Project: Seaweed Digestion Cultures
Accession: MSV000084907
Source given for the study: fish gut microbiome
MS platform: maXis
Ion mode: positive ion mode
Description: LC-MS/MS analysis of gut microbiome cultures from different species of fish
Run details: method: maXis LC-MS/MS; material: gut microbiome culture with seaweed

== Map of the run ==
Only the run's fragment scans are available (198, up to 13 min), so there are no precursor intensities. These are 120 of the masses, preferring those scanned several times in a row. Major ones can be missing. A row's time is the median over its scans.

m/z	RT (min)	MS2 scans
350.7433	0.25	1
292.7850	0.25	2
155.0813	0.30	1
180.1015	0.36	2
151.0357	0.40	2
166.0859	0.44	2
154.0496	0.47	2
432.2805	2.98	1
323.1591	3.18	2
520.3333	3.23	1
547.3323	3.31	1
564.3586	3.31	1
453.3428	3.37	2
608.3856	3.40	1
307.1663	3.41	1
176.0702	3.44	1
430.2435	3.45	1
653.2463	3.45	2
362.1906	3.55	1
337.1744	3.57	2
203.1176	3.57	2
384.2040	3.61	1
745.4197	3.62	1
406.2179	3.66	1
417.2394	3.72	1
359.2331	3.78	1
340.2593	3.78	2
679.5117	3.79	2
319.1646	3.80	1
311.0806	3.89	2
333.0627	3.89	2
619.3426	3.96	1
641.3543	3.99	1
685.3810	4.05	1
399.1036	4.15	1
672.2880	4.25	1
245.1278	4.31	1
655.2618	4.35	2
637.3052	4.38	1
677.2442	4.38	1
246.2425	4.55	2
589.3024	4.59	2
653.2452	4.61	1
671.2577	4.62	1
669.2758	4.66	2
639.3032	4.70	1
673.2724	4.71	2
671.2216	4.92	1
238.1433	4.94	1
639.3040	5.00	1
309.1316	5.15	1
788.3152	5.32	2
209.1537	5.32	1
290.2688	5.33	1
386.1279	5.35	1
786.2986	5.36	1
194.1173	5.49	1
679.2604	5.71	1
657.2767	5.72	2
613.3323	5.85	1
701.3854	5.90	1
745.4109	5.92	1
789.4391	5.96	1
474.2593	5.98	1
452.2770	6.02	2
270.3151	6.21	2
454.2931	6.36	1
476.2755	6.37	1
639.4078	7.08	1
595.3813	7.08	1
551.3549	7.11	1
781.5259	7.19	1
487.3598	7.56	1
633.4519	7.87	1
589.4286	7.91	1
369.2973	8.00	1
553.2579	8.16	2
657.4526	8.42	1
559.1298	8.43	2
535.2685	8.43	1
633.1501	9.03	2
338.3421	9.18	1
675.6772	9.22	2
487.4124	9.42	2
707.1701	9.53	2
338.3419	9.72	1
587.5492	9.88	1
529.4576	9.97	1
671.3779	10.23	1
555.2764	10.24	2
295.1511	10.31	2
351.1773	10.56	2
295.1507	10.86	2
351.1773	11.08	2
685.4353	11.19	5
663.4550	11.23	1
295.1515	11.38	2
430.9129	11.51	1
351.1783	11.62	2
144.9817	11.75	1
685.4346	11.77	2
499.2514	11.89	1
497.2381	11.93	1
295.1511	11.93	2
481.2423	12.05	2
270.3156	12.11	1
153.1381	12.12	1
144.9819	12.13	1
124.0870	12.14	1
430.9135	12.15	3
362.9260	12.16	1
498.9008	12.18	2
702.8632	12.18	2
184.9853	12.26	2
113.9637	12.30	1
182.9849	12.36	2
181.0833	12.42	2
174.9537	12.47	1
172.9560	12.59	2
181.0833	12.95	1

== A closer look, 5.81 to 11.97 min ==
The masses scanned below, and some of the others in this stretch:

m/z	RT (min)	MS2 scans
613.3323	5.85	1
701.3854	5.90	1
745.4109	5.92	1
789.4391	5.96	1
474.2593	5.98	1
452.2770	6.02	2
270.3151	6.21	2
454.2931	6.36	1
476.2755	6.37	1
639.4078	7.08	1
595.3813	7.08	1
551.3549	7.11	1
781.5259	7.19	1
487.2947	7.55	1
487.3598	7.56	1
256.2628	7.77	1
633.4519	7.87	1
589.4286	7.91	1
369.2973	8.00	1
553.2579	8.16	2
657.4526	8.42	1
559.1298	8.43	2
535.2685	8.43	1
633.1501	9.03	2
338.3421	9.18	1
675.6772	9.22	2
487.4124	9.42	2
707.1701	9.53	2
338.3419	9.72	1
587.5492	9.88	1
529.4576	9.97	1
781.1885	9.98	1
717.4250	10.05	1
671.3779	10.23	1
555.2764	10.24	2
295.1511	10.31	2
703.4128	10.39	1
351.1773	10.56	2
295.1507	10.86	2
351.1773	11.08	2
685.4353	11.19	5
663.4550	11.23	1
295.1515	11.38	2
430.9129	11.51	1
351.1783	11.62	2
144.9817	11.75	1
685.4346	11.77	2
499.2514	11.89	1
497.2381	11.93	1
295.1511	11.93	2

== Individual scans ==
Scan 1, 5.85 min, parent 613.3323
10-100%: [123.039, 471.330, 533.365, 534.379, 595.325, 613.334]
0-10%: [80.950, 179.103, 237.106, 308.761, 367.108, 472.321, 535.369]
Tentative composition C26H55NaO12P+. This scan alone may not settle the call. (p = 0.73).
Assigned peaks: 471.330 C24H48NaO7+; 533.365 C26H54NaO9+ (loss of HPO3); 595.325 C26H53NaO11P+ (loss of H2O); 613.334 precursor
Chance of each structure for C26H55O12P [M+Na]+: CCCCCCCCCCOCCOCCOCCOCCOCCOCCOCCOCCOP(=O)(O)O (in silico) (14%); other (86%)

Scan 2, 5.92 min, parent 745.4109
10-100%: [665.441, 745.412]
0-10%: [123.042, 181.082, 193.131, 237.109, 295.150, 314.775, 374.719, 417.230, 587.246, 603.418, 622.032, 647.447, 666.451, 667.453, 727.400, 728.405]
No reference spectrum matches. No formula scored well. Losses from the precursor: H2O to 727.400, HPO3 to 665.441.

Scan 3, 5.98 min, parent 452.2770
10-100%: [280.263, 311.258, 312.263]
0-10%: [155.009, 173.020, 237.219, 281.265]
Level 3: LPE 16:1 | C21H42NO7P | [M+H]+.
Assigned peaks: 155.009 C3H8O5P+; 173.020 C3H10O6P+; 237.219 C16H29O+; 280.263 C18H34NO+; 311.258 C19H35O3+

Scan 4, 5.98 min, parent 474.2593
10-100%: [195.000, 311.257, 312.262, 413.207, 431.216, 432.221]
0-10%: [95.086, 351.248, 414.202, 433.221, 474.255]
Appears at about the same time as scan 3, and the two masses fit one molecule, C21H42NO7P, as [M+H]+ there and [M+Na]+ here. A weak lead: LPE 16:1, C21H42NO7P, [M+Na]+. (p = 0.52).
Assigned peaks: 95.086 C7H11+; 351.248 C19H36NaO4+; 413.207 C19H35NaO6P+ (loss of C2H7NO); 414.202 C18H34NNaO6P+ (loss of C3H8O); 431.216 C19H37NaO7P+ (loss of C2H5N); 474.255 precursor

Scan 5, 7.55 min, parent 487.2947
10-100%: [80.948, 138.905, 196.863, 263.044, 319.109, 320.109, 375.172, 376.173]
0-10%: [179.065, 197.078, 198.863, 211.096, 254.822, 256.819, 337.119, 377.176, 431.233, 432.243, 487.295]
[M+H]+ of C29H43O4P; best candidate, uncertain: CC(C)(C)c1cc2c(c(C(C)(C)C)c1)OP(=O)(O)Oc1c(cc(C(C)(C)C)cc1C(C)(C)C)C2. This scan alone may not settle the call. (p = 0.53).
Assigned peaks: 319.109 C17H20O4P+; 375.172 C21H28O4P+; 431.233 C25H36O4P+ (loss of C4H8); 487.295 precursor
Chance of each structure for C29H43O4P [M+H]+: CC(C)(C)c1cc2c(c(C(C)(C)C)c1)OP(=O)(O)Oc1c(cc(C(C)(C)C)cc1C(C)(C)C)C2 (53%); other (47%)

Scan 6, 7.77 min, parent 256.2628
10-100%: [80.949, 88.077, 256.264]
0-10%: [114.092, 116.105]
Composition C16H34NO+; not identified further. This scan alone may not settle the call.

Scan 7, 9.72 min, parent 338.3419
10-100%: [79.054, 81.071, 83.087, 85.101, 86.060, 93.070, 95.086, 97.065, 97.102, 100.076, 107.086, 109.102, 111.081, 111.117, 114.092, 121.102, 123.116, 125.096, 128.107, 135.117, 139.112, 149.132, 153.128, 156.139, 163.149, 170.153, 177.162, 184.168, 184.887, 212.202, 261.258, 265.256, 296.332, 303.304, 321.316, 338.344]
C22H44NO+; most likely C22H43NO as [M+H]+. No structure assigned. (p = 0.96). Class: Fatty Acyls.
Assigned peaks: 79.054 C6H7+; 81.071 C6H9+; 83.087 C6H11+; 85.101 C6H13+; 86.060 C4H8NO+; 93.070 C7H9+; 95.086 C7H11+; 97.065 C6H9O+; 97.102 C7H13+; 100.076 C5H10NO+; 107.086 C8H11+; 109.102 C8H13+; 111.081 C7H11O+; 111.117 C8H15+; 114.092 C6H12NO+; 121.102 C9H13+; 123.116 C9H15+; 125.096 C8H13O+; 128.107 C7H14NO+; 135.117 C10H15+; 139.112 C9H15O+; 149.132 C11H17+; 153.128 C10H17O+; 156.139 C9H18NO+; 163.149 C12H19+; 170.153 C10H20NO+; 184.168 C11H22NO+; 212.202 C13H26NO+; 261.258 C19H33+; 296.332 C20H42N+ (loss of C2H2O); 303.304 C22H39+ (loss of H2O + NH3); 321.316 C22H41O+ (loss of NH3); 338.344 precursor

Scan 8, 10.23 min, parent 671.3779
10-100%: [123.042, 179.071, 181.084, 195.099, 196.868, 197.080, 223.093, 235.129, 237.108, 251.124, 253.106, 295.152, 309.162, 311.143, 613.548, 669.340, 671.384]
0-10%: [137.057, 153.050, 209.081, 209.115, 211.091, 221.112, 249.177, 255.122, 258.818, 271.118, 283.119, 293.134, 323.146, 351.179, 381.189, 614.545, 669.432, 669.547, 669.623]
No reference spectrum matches. Formula candidates: C36H56NaO10+, score 0.09.

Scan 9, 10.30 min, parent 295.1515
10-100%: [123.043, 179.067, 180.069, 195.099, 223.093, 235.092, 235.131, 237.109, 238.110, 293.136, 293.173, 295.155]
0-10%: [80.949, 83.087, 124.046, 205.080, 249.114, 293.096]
Tentative composition C14H24NaO5+. (p = 0.80).
Assigned peaks: 179.067 C8H12NaO3+; 195.099 C9H16NaO3+; 223.093 C10H16NaO4+ (loss of C4H8O); 235.092 C11H16NaO4+ (loss of C3H8O); 235.131 C12H20NaO3+ (loss of C2H4O2); 237.109 C11H18NaO4+ (loss of C3H6O); 295.155 precursor
Chance of each structure for C14H24O5 [M+Na]+: 1,2-bis[(4S)-2,2-dimethyl-1,3-dioxolan-4-yl]but-3-en-2-ol, C=CC(O)(CC1COC(C)(C)O1)C1COC(C)(C)O1 (16%); other (84%)

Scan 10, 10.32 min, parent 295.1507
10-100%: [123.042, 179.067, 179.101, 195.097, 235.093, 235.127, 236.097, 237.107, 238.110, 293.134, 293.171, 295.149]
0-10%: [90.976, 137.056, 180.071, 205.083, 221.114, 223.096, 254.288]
Tentative composition C14H24NaO5+. (p = 0.80).
Assigned peaks: 123.042 C5H8NaO2+; 137.056 C6H10NaO2+; 179.067 C8H12NaO3+; 195.097 C9H16NaO3+; 205.083 C10H14NaO3+ (loss of C4H10O2); 221.114 C11H18NaO3+ (loss of C3H6O2); 235.093 C11H16NaO4+ (loss of C3H8O); 295.149 precursor
Chance of each structure for C14H24O5 [M+Na]+: 1,2-bis[(4S)-2,2-dimethyl-1,3-dioxolan-4-yl]but-3-en-2-ol, C=CC(O)(CC1COC(C)(C)O1)C1COC(C)(C)O1 (16%); other (84%)

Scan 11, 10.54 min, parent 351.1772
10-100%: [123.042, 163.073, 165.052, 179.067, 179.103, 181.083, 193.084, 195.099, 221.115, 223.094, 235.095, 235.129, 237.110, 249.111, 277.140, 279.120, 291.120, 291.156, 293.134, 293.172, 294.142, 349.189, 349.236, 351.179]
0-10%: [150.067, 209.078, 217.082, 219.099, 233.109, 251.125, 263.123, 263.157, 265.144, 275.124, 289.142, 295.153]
C17H28NaO6+; most likely C17H28O6 as [M+Na]+. No structure assigned. (p = 0.81).
Assigned peaks: 123.042 C5H8NaO2+; 163.073 C8H12NaO2+; 165.052 C7H10NaO3+; 179.067 C8H12NaO3+; 179.103 C9H16NaO2+; 181.083 C8H14NaO3+; 195.099 C9H16NaO3+; 209.078 C9H14NaO4+; 217.082 C11H14NaO3+; 219.099 C11H16NaO3+; 221.115 C11H18NaO3+; 223.094 C10H16NaO4+; 235.095 C11H16NaO4+; 235.129 C12H20NaO3+; 251.125 C12H20NaO4+; 263.123 C13H20NaO4+ (loss of C4H8O2); 265.144 C15H21O4+; 275.124 C14H20NaO4+ (loss of C3H8O2); 277.140 C14H22NaO4+ (loss of C3H6O2); 291.120 C14H20NaO5+ (loss of C3H8O); 291.156 C15H24NaO4+ (loss of C2H4O2); 293.134 C14H22NaO5+ (loss of C3H6O); 351.179 precursor

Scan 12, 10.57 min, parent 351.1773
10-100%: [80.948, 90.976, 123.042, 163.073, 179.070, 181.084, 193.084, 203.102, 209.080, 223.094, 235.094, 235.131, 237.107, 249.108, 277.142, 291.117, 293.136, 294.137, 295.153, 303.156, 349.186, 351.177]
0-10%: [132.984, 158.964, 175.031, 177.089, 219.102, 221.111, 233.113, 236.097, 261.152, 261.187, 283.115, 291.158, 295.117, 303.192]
C17H28NaO6+; most likely C17H28O6 as [M+Na]+. No structure assigned. (p = 0.80).
Assigned peaks: 123.042 C5H8NaO2+; 163.073 C8H12NaO2+; 177.089 C9H14NaO2+; 179.070 C10H11O3+; 193.084 C9H14NaO3+; 223.094 C10H16NaO4+; 233.113 C12H18NaO3+; 235.094 C11H16NaO4+; 249.108 C12H18NaO4+; 283.115 C12H20NaO6+ (loss of C5H8); 291.158 C15H24NaO4+ (loss of C2H4O2); 295.117 C13H20NaO6+ (loss of C4H8); 303.156 C16H24NaO4+ (loss of CH4O2); 351.177 precursor

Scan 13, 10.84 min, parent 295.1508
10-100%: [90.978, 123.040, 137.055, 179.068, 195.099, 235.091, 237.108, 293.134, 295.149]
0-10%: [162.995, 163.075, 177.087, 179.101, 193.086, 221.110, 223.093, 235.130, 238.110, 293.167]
Tentative composition C14H24NaO5+. (p = 0.80).
Assigned peaks: 90.978 C3NaO2+; 177.087 C9H14NaO2+; 179.068 C8H12NaO3+; 193.086 C11H13O3+; 195.099 C9H16NaO3+; 223.093 C10H16NaO4+ (loss of C4H8O); 235.130 C12H20NaO3+ (loss of C2H4O2); 237.108 C11H18NaO4+ (loss of C3H6O); 295.149 precursor
Chance of each structure for C14H24O5 [M+Na]+: 1,2-bis[(4S)-2,2-dimethyl-1,3-dioxolan-4-yl]but-3-en-2-ol, C=CC(O)(CC1COC(C)(C)O1)C1COC(C)(C)O1 (16%); other (84%)

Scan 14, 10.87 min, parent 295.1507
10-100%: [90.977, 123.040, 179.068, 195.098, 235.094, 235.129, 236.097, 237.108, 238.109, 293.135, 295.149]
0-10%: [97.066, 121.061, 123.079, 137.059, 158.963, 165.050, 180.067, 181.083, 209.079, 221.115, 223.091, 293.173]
Tentative composition C14H24NaO5+. (p = 0.80).
Assigned peaks: 97.066 C6H9O+; 121.061 C6H10NaO+; 123.079 C6H12NaO+; 179.068 C8H12NaO3+; 181.083 C8H14NaO3+; 195.098 C9H16NaO3+; 209.079 C9H14NaO4+ (loss of C5H10O); 221.115 C11H18NaO3+ (loss of C3H6O2); 235.094 C11H16NaO4+ (loss of C3H8O); 235.129 C12H20NaO3+ (loss of C2H4O2); 237.108 C11H18NaO4+ (loss of C3H6O); 295.149 precursor
Chance of each structure for C14H24O5 [M+Na]+: 1,2-bis[(4S)-2,2-dimethyl-1,3-dioxolan-4-yl]but-3-en-2-ol, C=CC(O)(CC1COC(C)(C)O1)C1COC(C)(C)O1 (16%); other (84%)

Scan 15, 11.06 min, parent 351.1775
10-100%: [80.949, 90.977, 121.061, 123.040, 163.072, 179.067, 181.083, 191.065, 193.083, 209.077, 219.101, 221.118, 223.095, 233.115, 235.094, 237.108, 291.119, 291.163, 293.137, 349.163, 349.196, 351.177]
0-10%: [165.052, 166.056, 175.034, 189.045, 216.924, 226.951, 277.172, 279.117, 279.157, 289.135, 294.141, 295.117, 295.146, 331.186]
C17H28NaO6+; most likely C17H28O6 as [M+Na]+. No structure assigned. (p = 0.81).
Assigned peaks: 121.061 C6H10NaO+; 123.040 C5H8NaO2+; 163.072 C8H12NaO2+; 165.052 C7H10NaO3+; 179.067 C8H12NaO3+; 181.083 C8H14NaO3+; 193.083 C9H14NaO3+; 209.077 C9H14NaO4+; 219.101 C11H16NaO3+; 221.118 C13H17O3+; 233.115 C12H18NaO3+; 235.094 C11H16NaO4+; 237.108 C11H18NaO4+; 291.119 C14H20NaO5+ (loss of C3H8O); 295.117 C13H20NaO6+ (loss of C4H8); 351.177 precursor

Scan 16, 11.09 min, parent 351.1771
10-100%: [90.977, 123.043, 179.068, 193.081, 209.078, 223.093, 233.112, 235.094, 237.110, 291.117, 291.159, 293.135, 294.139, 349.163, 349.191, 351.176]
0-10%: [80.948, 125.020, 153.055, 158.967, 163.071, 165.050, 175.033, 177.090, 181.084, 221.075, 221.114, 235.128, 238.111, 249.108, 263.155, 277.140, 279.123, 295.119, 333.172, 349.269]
C17H28NaO6+; most likely C17H28O6 as [M+Na]+. No structure assigned. (p = 0.81).
Assigned peaks: 123.043 C7H7O2+; 125.020 C4H6NaO3+; 153.055 C8H9O3+; 163.071 C8H12NaO2+; 179.068 C8H12NaO3+; 209.078 C9H14NaO4+; 221.114 C11H18NaO3+; 223.093 C10H16NaO4+; 235.094 C11H16NaO4+; 249.108 C12H18NaO4+; 277.140 C14H22NaO4+ (loss of C3H6O2); 293.135 C14H22NaO5+ (loss of C3H6O); 351.176 precursor

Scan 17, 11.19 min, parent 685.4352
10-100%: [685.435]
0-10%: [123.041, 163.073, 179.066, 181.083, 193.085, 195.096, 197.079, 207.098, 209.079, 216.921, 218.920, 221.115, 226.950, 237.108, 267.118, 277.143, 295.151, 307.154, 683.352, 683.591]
Tentative composition C42H63NaO4P+. Another ion of the same compound would help confirm this.

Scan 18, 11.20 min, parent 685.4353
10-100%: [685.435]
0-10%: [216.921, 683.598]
Composition C42H63NaO4P+; not identified further. Another ion of the same compound would help confirm this.

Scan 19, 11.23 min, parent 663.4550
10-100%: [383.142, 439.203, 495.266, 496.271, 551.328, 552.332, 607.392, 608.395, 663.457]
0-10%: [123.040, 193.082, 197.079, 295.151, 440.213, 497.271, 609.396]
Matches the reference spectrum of Tris(2,4-di-tert-butylphenyl)phosphate. Formula C42H63O4P, ion [M+H]+, structure CC(C)(C)c1cc(C(C)(C)C)ccc1OP(=O)(Oc1ccc(C(C)(C)C)cc1C(C)(C)C)Oc1ccc(C(C)(C)C)cc1C(C)(C)C. Stereochemistry is not determined.
Assigned peaks: 383.142 C22H24O4P+; 439.203 C26H32O4P+; 495.266 C30H40O4P+; 551.328 C34H48O4P+; 607.392 C38H56O4P+ (loss of C4H8); 663.457 precursor

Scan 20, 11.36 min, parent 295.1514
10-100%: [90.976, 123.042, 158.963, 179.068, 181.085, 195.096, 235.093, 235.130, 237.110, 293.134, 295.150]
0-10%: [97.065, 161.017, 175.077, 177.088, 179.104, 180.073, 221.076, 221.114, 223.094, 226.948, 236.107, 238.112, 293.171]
Tentative composition C14H24NaO5+. (p = 0.80).
Assigned peaks: 97.065 C6H9O+; 123.042 C5H8NaO2+; 175.077 C11H11O2+; 177.088 C9H14NaO2+; 179.068 C8H12NaO3+; 179.104 C9H16NaO2+; 221.114 C11H18NaO3+ (loss of C3H6O2); 223.094 C10H16NaO4+ (loss of C4H8O); 235.093 C11H16NaO4+ (loss of C3H8O); 235.130 C12H20NaO3+ (loss of C2H4O2); 295.150 precursor
Chance of each structure for C14H24O5 [M+Na]+: 1,2-bis[(4S)-2,2-dimethyl-1,3-dioxolan-4-yl]but-3-en-2-ol, C=CC(O)(CC1COC(C)(C)O1)C1COC(C)(C)O1 (16%); other (84%)

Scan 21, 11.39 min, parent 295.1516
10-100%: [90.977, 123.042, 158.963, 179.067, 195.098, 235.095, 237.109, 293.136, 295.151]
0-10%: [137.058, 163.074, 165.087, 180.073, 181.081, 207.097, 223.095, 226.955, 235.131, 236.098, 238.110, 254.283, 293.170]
Tentative composition C14H24NaO5+. (p = 0.80).
Assigned peaks: 123.042 C5H8NaO2+; 137.058 C6H10NaO2+; 163.074 C8H12NaO2+; 179.067 C8H12NaO3+; 195.098 C9H16NaO3+; 235.095 C11H16NaO4+ (loss of C3H8O); 235.131 C12H20NaO3+ (loss of C2H4O2); 237.109 C11H18NaO4+ (loss of C3H6O); 295.151 precursor
Chance of each structure for C14H24O5 [M+Na]+: 1,2-bis[(4S)-2,2-dimethyl-1,3-dioxolan-4-yl]but-3-en-2-ol, C=CC(O)(CC1COC(C)(C)O1)C1COC(C)(C)O1 (16%); other (84%)

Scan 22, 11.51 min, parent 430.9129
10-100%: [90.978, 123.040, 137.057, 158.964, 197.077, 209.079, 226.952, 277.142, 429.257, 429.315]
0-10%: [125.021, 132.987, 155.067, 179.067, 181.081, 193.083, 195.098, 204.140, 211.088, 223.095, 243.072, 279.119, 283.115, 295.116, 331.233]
Likely salt cluster ion. This scan alone may not settle the call. (p = 0.59)

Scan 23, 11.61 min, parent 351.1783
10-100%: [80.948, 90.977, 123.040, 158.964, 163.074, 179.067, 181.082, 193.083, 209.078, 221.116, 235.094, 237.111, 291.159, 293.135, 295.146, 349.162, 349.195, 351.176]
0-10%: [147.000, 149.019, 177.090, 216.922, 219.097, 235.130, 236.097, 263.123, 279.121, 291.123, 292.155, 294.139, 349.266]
C17H28NaO6+; most likely C17H28O6 as [M+Na]+. No structure assigned. (p = 0.82).
Assigned peaks: 163.074 C8H12NaO2+; 179.067 C8H12NaO3+; 181.082 C8H14NaO3+; 193.083 C9H14NaO3+; 209.078 C9H14NaO4+; 219.097 C11H16NaO3+; 235.094 C11H16NaO4+; 235.130 C12H20NaO3+; 293.135 C14H22NaO5+ (loss of C3H6O); 351.176 precursor

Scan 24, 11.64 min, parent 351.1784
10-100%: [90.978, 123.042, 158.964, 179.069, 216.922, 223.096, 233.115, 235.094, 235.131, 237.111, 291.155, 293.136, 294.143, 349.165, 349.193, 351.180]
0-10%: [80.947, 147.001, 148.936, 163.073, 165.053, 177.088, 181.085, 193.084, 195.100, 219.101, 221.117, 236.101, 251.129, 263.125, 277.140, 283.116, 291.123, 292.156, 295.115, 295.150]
C17H28NaO6+; most likely C17H28O6 as [M+Na]+. No structure assigned. (p = 0.83).
Assigned peaks: 90.978 C3NaO2+; 123.042 C5H8NaO2+; 163.073 C8H12NaO2+; 177.088 C9H14NaO2+; 193.084 C9H14NaO3+; 219.101 C11H16NaO3+; 221.117 C13H17O3+; 223.096 C12H15O4+; 233.115 C12H18NaO3+; 235.094 C11H16NaO4+; 251.129 C14H19O4+; 277.140 C14H22NaO4+ (loss of C3H6O2); 283.116 C12H20NaO6+ (loss of C5H8); 291.155 C15H24NaO4+ (loss of C2H4O2); 295.115 C13H20NaO6+ (loss of C4H8); 295.150 C14H24NaO5+ (loss of C3H4O); 351.180 precursor

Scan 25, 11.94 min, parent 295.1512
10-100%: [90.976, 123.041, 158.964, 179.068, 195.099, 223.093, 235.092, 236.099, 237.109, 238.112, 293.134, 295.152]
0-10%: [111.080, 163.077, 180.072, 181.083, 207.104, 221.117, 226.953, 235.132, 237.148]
Tentative composition C14H24NaO5+. (p = 0.58).
Assigned peaks: 111.080 C7H11O+; 123.041 C5H8NaO2+; 179.068 C8H12NaO3+; 181.083 C8H14NaO3+; 195.099 C9H16NaO3+; 221.117 C13H17O3+; 223.093 C10H16NaO4+ (loss of C4H8O); 235.092 C11H16NaO4+ (loss of C3H8O); 235.132 C12H20NaO3+ (loss of C2H4O2); 237.109 C11H18NaO4+ (loss of C3H6O); 295.152 precursor

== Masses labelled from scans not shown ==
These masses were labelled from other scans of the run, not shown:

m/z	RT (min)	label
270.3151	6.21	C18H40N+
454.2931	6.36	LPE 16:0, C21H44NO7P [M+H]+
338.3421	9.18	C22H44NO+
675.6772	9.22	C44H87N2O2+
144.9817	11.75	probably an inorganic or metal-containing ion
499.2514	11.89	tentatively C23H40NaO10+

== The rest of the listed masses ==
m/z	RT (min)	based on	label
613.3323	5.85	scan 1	tentatively C26H55NaO12P+
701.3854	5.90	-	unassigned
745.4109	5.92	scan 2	unassigned
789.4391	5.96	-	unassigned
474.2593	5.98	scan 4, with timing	probably [M+Na]+ of the molecule that gives 452.2770 (LPE 16:1)
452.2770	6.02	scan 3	LPE 16:1, C21H42NO7P [M+H]+
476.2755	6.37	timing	probably [M+Na]+ of the molecule that gives 454.2931 (LPE 16:0)
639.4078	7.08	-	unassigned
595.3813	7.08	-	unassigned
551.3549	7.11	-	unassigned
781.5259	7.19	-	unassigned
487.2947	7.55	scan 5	tentatively CC(C)(C)c1cc2c(c(C(C)(C)C)c1)OP(=O)(O)Oc1c(cc(C(C)(C)C)cc1C(C)(C)C)C2, C29H43O4P [M+H]+, usually a lab contaminant
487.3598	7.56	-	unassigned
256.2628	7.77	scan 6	probably C16H34NO+
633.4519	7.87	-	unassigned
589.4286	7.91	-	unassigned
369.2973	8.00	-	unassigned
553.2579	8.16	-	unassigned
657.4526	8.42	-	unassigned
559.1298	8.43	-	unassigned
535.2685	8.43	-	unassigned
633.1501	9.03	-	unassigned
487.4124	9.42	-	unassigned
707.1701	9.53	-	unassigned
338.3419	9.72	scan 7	probably C22H43NO [M+H]+
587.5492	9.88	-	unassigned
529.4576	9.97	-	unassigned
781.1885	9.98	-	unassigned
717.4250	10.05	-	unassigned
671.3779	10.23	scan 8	unassigned
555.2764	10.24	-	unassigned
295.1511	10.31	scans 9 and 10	tentatively C14H24NaO5+
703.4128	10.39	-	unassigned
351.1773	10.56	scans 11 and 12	probably C17H28O6 [M+Na]+
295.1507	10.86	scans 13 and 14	tentatively C14H24NaO5+
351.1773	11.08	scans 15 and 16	probably C17H28O6 [M+Na]+
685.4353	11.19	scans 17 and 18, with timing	probably [M+Na]+ of the molecule that gives 663.4550 (putatively Tris(2,4-di-tert-butylphenyl)phosphate), usually a lab contaminant
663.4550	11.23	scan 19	putatively Tris(2,4-di-tert-butylphenyl)phosphate, C42H63O4P [M+H]+, usually a lab contaminant
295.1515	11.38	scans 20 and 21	tentatively C14H24NaO5+
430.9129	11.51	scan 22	probably a salt cluster ion
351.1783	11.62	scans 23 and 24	probably C17H28O6 [M+Na]+
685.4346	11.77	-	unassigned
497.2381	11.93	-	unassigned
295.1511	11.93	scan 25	tentatively C14H24NaO5+

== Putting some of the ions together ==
- At 6.02 min, 2 masses probably come from one molecule, LPE 16:1 (C21H42NO7P): 452.2770 [M+H]+ and 474.2593 [M+Na]+.
- At 6.36 min, 2 masses probably come from one molecule, LPE 16:0 (C21H44NO7P): 454.2931 [M+H]+ and 476.2755 [M+Na]+.
- At 11.23 min, 2 masses probably come from one molecule, putatively Tris(2,4-di-tert-butylphenyl)phosphate (C42H63O4P), usually a lab contaminant: 663.4550 [M+H]+ and 685.4353 [M+Na]+.